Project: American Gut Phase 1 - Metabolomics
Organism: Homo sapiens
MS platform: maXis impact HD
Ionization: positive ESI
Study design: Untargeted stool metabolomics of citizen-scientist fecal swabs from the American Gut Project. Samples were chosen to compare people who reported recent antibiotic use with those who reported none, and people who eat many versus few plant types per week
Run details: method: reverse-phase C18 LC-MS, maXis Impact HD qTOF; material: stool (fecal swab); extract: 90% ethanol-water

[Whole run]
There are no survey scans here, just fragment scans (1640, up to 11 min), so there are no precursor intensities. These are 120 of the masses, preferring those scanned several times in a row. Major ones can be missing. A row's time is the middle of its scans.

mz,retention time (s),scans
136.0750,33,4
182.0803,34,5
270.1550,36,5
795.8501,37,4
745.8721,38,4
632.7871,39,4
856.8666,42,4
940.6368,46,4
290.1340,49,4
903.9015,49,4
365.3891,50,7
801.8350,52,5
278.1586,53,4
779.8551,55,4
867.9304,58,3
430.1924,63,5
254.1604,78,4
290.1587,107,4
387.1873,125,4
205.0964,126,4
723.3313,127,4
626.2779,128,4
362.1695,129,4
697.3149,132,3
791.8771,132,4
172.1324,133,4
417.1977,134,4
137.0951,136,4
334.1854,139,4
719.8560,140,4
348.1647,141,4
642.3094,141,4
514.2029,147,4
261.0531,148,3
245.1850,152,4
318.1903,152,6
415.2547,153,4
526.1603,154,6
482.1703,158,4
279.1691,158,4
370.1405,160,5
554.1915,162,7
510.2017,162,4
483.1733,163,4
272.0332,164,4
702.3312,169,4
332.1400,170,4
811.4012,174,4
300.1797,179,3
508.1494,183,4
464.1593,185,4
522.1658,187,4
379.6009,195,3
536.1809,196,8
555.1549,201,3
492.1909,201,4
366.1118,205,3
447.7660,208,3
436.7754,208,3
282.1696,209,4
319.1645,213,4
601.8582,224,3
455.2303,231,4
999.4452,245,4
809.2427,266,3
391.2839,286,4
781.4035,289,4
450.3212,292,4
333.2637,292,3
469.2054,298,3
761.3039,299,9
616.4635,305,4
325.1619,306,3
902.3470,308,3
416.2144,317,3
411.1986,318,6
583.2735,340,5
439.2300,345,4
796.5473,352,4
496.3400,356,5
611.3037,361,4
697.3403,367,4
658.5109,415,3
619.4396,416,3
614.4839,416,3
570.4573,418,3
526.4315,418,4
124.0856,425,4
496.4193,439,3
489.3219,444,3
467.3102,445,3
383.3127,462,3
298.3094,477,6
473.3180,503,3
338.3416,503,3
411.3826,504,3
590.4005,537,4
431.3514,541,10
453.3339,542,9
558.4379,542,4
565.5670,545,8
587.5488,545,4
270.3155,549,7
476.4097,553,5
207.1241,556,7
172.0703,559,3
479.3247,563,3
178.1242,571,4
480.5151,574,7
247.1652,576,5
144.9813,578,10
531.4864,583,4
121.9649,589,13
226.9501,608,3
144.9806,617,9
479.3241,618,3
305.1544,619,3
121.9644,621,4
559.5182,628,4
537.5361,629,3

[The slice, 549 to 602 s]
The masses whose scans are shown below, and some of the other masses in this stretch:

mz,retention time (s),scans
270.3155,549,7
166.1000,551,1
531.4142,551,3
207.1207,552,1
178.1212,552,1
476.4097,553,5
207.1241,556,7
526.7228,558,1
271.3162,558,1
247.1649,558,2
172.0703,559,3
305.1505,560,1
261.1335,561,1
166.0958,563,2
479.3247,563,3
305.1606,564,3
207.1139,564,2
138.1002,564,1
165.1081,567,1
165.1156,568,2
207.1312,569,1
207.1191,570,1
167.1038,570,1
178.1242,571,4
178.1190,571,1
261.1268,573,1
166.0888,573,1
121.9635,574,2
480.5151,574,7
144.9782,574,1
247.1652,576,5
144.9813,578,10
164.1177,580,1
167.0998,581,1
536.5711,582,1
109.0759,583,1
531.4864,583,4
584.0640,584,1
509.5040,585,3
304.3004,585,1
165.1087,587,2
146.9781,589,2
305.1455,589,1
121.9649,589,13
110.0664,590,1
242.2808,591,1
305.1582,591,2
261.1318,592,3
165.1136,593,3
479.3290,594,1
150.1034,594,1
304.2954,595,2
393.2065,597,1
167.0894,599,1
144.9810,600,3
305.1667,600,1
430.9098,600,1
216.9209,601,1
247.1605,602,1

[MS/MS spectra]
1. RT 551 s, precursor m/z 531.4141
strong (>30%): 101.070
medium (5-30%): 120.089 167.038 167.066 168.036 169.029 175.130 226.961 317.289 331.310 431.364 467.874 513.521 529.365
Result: By mass alone: 101.070 C4H9N2O+. No formula scored well. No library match.

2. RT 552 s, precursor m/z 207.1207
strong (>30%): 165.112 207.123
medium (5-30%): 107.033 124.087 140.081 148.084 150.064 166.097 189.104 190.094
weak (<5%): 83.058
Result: Precursor loses NH3 to 190.094. By mass alone: 107.033 C3H7O4+. Formula candidates: C8H16N4NaO+ 0.12. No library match.

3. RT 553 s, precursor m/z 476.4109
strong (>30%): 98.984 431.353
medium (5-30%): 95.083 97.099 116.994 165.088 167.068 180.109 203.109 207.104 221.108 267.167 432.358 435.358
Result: Tentative composition C30H54NO3+. A better scan would help confirm this.

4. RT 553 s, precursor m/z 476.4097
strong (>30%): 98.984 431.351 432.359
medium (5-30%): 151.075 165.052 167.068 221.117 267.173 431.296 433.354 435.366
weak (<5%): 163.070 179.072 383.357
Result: Tentative composition C30H54NO3+. A better scan would help confirm this. Estimated probability 0.76.
Fragment ions: 151.075 C9H11O2+; 221.117 C13H17O3+; 431.351 C28H47O3+ (loss of C2H7N); 432.359 C28H48O3+•

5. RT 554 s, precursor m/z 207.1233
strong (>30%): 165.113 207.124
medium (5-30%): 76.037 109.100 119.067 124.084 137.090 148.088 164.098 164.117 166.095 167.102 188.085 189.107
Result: Ion formula C10H15N4O+; adduct and structure open. A better scan would help confirm this.

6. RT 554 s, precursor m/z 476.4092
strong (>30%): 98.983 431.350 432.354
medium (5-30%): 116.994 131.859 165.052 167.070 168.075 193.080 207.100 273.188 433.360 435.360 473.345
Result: Tentative composition C30H54NO3+. Some main peaks are unassigned, so the spectrum may be mixed.

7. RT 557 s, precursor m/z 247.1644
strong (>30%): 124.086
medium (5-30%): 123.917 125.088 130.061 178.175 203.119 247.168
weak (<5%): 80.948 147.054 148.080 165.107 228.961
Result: Tentative composition C11H23N2O4+. A better scan would help confirm this. Some main peaks are unassigned, so the spectrum may be mixed.

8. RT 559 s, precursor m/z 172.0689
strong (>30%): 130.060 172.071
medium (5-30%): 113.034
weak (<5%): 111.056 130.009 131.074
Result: Tentative composition C6H10N3O3+. Estimated probability 0.67.
Fragment ions: 113.034 C4H5N2O2+ (loss of C2H5NO); 130.060 C4H8N3O2+ (loss of C2H2O); 172.071 C6H10N3O3+ (precursor)

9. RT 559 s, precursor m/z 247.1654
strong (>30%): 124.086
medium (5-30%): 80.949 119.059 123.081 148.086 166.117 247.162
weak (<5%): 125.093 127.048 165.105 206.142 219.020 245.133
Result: Tentative composition C12H19N6+. A better scan would help confirm this. Estimated probability 0.87.
Fragment ions: 124.086 C6H10N3+; 148.086 C8H10N3+ (loss of C4H9N3)

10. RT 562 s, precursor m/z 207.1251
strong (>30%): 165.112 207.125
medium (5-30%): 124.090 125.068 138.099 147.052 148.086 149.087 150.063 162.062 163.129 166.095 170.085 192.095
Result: By mass alone: 148.086 C8H10N3+. No formula scored well. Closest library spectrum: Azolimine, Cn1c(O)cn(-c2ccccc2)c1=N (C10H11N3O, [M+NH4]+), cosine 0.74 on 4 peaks; too weak to name it.

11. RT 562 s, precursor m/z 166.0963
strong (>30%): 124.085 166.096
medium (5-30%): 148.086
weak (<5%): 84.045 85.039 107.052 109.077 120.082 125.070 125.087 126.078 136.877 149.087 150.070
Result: Tentative composition C8H12N3O+. A better scan would help confirm this. Some main peaks are unassigned, so the spectrum may be mixed.

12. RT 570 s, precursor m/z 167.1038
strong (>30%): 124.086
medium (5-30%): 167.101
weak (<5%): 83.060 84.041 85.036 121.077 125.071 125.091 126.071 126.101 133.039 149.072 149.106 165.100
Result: By mass alone: 124.086 C6H10N3+. Formula candidates: C6H11N6+ 0.17. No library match.

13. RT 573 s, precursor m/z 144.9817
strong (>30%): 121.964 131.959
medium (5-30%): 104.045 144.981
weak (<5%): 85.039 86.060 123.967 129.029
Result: Reads as inorganic or metal-containing ion. Estimated probability 0.80.

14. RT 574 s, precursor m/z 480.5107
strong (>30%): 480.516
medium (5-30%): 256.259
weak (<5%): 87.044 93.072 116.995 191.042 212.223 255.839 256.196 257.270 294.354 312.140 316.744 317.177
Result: Tentative composition C32H66NO+. A better scan would help confirm this.

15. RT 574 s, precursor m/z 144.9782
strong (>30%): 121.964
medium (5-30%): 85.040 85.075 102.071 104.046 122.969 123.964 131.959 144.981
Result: Reads as inorganic or metal-containing ion. Estimated probability 0.80.

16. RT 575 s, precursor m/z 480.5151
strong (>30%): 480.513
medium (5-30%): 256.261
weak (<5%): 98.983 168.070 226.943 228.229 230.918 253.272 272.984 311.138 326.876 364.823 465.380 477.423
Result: Tentative composition C32H66NO+. A better scan would help confirm this.

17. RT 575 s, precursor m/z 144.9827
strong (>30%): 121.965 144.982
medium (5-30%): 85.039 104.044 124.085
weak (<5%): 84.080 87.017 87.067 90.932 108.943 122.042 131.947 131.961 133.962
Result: Reads as inorganic or metal-containing ion. Estimated probability 0.80.

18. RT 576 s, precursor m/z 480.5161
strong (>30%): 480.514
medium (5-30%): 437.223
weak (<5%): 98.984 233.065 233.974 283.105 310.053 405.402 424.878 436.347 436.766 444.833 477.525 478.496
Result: Tentative composition C32H66NO+. A better scan would help confirm this.

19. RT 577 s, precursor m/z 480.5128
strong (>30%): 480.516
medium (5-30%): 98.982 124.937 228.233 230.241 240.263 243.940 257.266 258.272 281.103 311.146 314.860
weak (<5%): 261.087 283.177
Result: Tentative composition C32H66NO+. A better scan would help confirm this.

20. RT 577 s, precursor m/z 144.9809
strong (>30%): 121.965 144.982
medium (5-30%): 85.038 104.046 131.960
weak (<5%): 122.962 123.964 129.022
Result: Tentative composition C2H7ClO3P+. A better scan would help confirm this. Some main peaks are unassigned, so the spectrum may be mixed.

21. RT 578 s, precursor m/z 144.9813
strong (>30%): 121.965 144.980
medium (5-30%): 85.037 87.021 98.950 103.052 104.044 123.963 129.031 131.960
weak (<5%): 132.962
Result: Tentative composition C2H7ClO3P+. A better scan would help confirm this. Some main peaks are unassigned, so the spectrum may be mixed.

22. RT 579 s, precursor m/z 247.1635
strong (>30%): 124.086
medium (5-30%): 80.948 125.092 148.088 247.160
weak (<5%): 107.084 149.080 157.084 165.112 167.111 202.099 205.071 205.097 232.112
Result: Tentative composition C11H23N2O4+. A better scan would help confirm this. Some main peaks are unassigned, so the spectrum may be mixed.

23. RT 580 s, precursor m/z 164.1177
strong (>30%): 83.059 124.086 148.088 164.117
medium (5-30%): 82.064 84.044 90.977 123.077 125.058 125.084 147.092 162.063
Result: Ion formula C9H14N3+; adduct and structure open. A better scan would help confirm this.

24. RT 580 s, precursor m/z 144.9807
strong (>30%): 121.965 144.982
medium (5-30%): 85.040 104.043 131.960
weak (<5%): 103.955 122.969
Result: Reads as inorganic or metal-containing ion. Estimated probability 0.80.

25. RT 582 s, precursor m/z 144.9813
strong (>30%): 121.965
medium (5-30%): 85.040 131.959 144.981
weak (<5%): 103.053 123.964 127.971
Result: Reads as inorganic or metal-containing ion. Estimated probability 0.80.

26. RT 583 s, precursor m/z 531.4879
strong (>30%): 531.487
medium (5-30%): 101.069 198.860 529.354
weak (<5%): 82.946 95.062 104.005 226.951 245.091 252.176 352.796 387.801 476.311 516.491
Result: Tentative composition C32H64N2NaO2+. This ion alone may not settle the call.

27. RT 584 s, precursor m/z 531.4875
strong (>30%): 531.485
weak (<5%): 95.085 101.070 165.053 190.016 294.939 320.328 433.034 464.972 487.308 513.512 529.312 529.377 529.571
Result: Tentative composition C32H64N2NaO2+. This ion alone may not settle the call.

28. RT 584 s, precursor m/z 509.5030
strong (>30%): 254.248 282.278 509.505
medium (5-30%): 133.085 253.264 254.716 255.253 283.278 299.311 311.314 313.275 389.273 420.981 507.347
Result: Tentative composition C32H65N2O2+. A better scan would help confirm this. Estimated probability 0.77.
Chance of each structure for C32H64N2O2 [M+H]+: N-[2-(tetradecanoylamino)ethyl]hexadecanamide, CCCCCCCCCCCCCCCC(=O)NCCNC(=O)CCCCCCCCCCCCC 11%; N-[4-(tetradecanoylamino)butyl]tetradecanamide, CCCCCCCCCCCCCC(=O)NCCCCNC(=O)CCCCCCCCCCCCC 3%; not listed 86%
Fragment ions: 253.264 C16H33N2+; 254.248 C16H32NO+; 282.278 C18H36NO+; 509.505 C32H65N2O2+ (precursor)

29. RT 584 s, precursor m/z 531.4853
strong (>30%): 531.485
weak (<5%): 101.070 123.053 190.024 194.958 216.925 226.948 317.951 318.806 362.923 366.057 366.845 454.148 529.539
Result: Tentative composition C32H64N2NaO2+. This ion alone may not settle the call.

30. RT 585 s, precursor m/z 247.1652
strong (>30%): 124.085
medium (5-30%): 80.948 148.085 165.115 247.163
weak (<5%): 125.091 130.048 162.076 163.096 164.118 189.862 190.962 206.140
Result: Tentative composition C12H19N6+. A better scan would help confirm this. Some main peaks are unassigned, so the spectrum may be mixed.

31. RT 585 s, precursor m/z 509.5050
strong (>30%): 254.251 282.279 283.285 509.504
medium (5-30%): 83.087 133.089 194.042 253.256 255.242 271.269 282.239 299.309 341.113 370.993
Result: Tentative composition C32H65N2O2+. A better scan would help confirm this.

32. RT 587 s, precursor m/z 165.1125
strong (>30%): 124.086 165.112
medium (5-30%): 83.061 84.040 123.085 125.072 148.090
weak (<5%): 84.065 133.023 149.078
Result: Tentative composition C8H13N4+. A better scan would help confirm this. Estimated probability 0.88.
Fragment ions: 83.061 C4H7N2+ (loss of C4H6N2); 124.086 C6H10N3+ (loss of C2H3N); 165.112 C8H13N4+ (precursor)

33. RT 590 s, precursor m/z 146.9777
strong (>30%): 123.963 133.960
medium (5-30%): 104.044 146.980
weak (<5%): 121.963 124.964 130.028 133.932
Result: Reads as inorganic or metal-containing ion. Estimated probability 0.80.

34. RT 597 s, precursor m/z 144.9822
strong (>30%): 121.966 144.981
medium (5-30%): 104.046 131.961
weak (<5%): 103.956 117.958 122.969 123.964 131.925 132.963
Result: Reads as inorganic or metal-containing ion. Estimated probability 0.80.

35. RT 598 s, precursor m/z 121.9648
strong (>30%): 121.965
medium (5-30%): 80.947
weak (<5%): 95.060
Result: Reads as inorganic or metal-containing ion. A better scan would help confirm this. Estimated probability 0.68.

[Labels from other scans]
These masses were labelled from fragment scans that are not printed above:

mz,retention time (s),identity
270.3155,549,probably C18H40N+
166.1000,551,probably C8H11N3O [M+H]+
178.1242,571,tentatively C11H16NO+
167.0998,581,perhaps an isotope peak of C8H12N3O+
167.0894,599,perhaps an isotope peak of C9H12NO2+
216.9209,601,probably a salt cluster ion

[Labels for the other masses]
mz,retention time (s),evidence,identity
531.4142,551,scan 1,unlabelled
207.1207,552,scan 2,unlabelled
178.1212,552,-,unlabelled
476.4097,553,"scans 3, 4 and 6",tentatively C30H54NO3+
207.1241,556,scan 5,probably C10H15N4O+
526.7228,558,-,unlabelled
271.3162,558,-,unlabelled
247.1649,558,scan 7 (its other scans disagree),tentatively C11H23N2O4+ (the spectrum may be mixed)
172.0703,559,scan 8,tentatively C6H10N3O3+
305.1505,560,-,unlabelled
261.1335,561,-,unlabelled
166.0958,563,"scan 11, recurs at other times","tentatively C8H12N3O+ (the spectrum may be mixed) (perhaps background, or a peak's tail)"
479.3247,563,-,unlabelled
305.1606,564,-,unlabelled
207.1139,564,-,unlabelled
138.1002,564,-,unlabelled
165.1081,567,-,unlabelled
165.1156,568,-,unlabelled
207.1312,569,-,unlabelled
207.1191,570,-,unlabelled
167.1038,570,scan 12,unlabelled
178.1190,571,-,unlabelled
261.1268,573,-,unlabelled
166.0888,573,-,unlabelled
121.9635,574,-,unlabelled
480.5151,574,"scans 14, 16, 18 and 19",tentatively C32H66NO+
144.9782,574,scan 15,probably an inorganic or metal-containing ion
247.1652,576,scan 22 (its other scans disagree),tentatively C11H23N2O4+ (the spectrum may be mixed)
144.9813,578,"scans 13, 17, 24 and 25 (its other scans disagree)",probably an inorganic or metal-containing ion
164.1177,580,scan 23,probably C9H14N3+
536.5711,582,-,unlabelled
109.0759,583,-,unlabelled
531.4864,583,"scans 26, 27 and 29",tentatively C32H64N2NaO2+
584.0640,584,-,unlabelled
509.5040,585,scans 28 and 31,tentatively C32H65N2O2+
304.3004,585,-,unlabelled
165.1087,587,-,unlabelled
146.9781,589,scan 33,probably an inorganic or metal-containing ion
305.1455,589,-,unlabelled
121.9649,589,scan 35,probably an inorganic or metal-containing ion
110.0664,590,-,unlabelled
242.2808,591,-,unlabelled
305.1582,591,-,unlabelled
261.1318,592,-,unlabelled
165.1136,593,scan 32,tentatively C8H13N4+
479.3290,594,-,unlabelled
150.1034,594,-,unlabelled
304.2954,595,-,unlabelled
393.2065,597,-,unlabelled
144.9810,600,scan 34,probably an inorganic or metal-containing ion
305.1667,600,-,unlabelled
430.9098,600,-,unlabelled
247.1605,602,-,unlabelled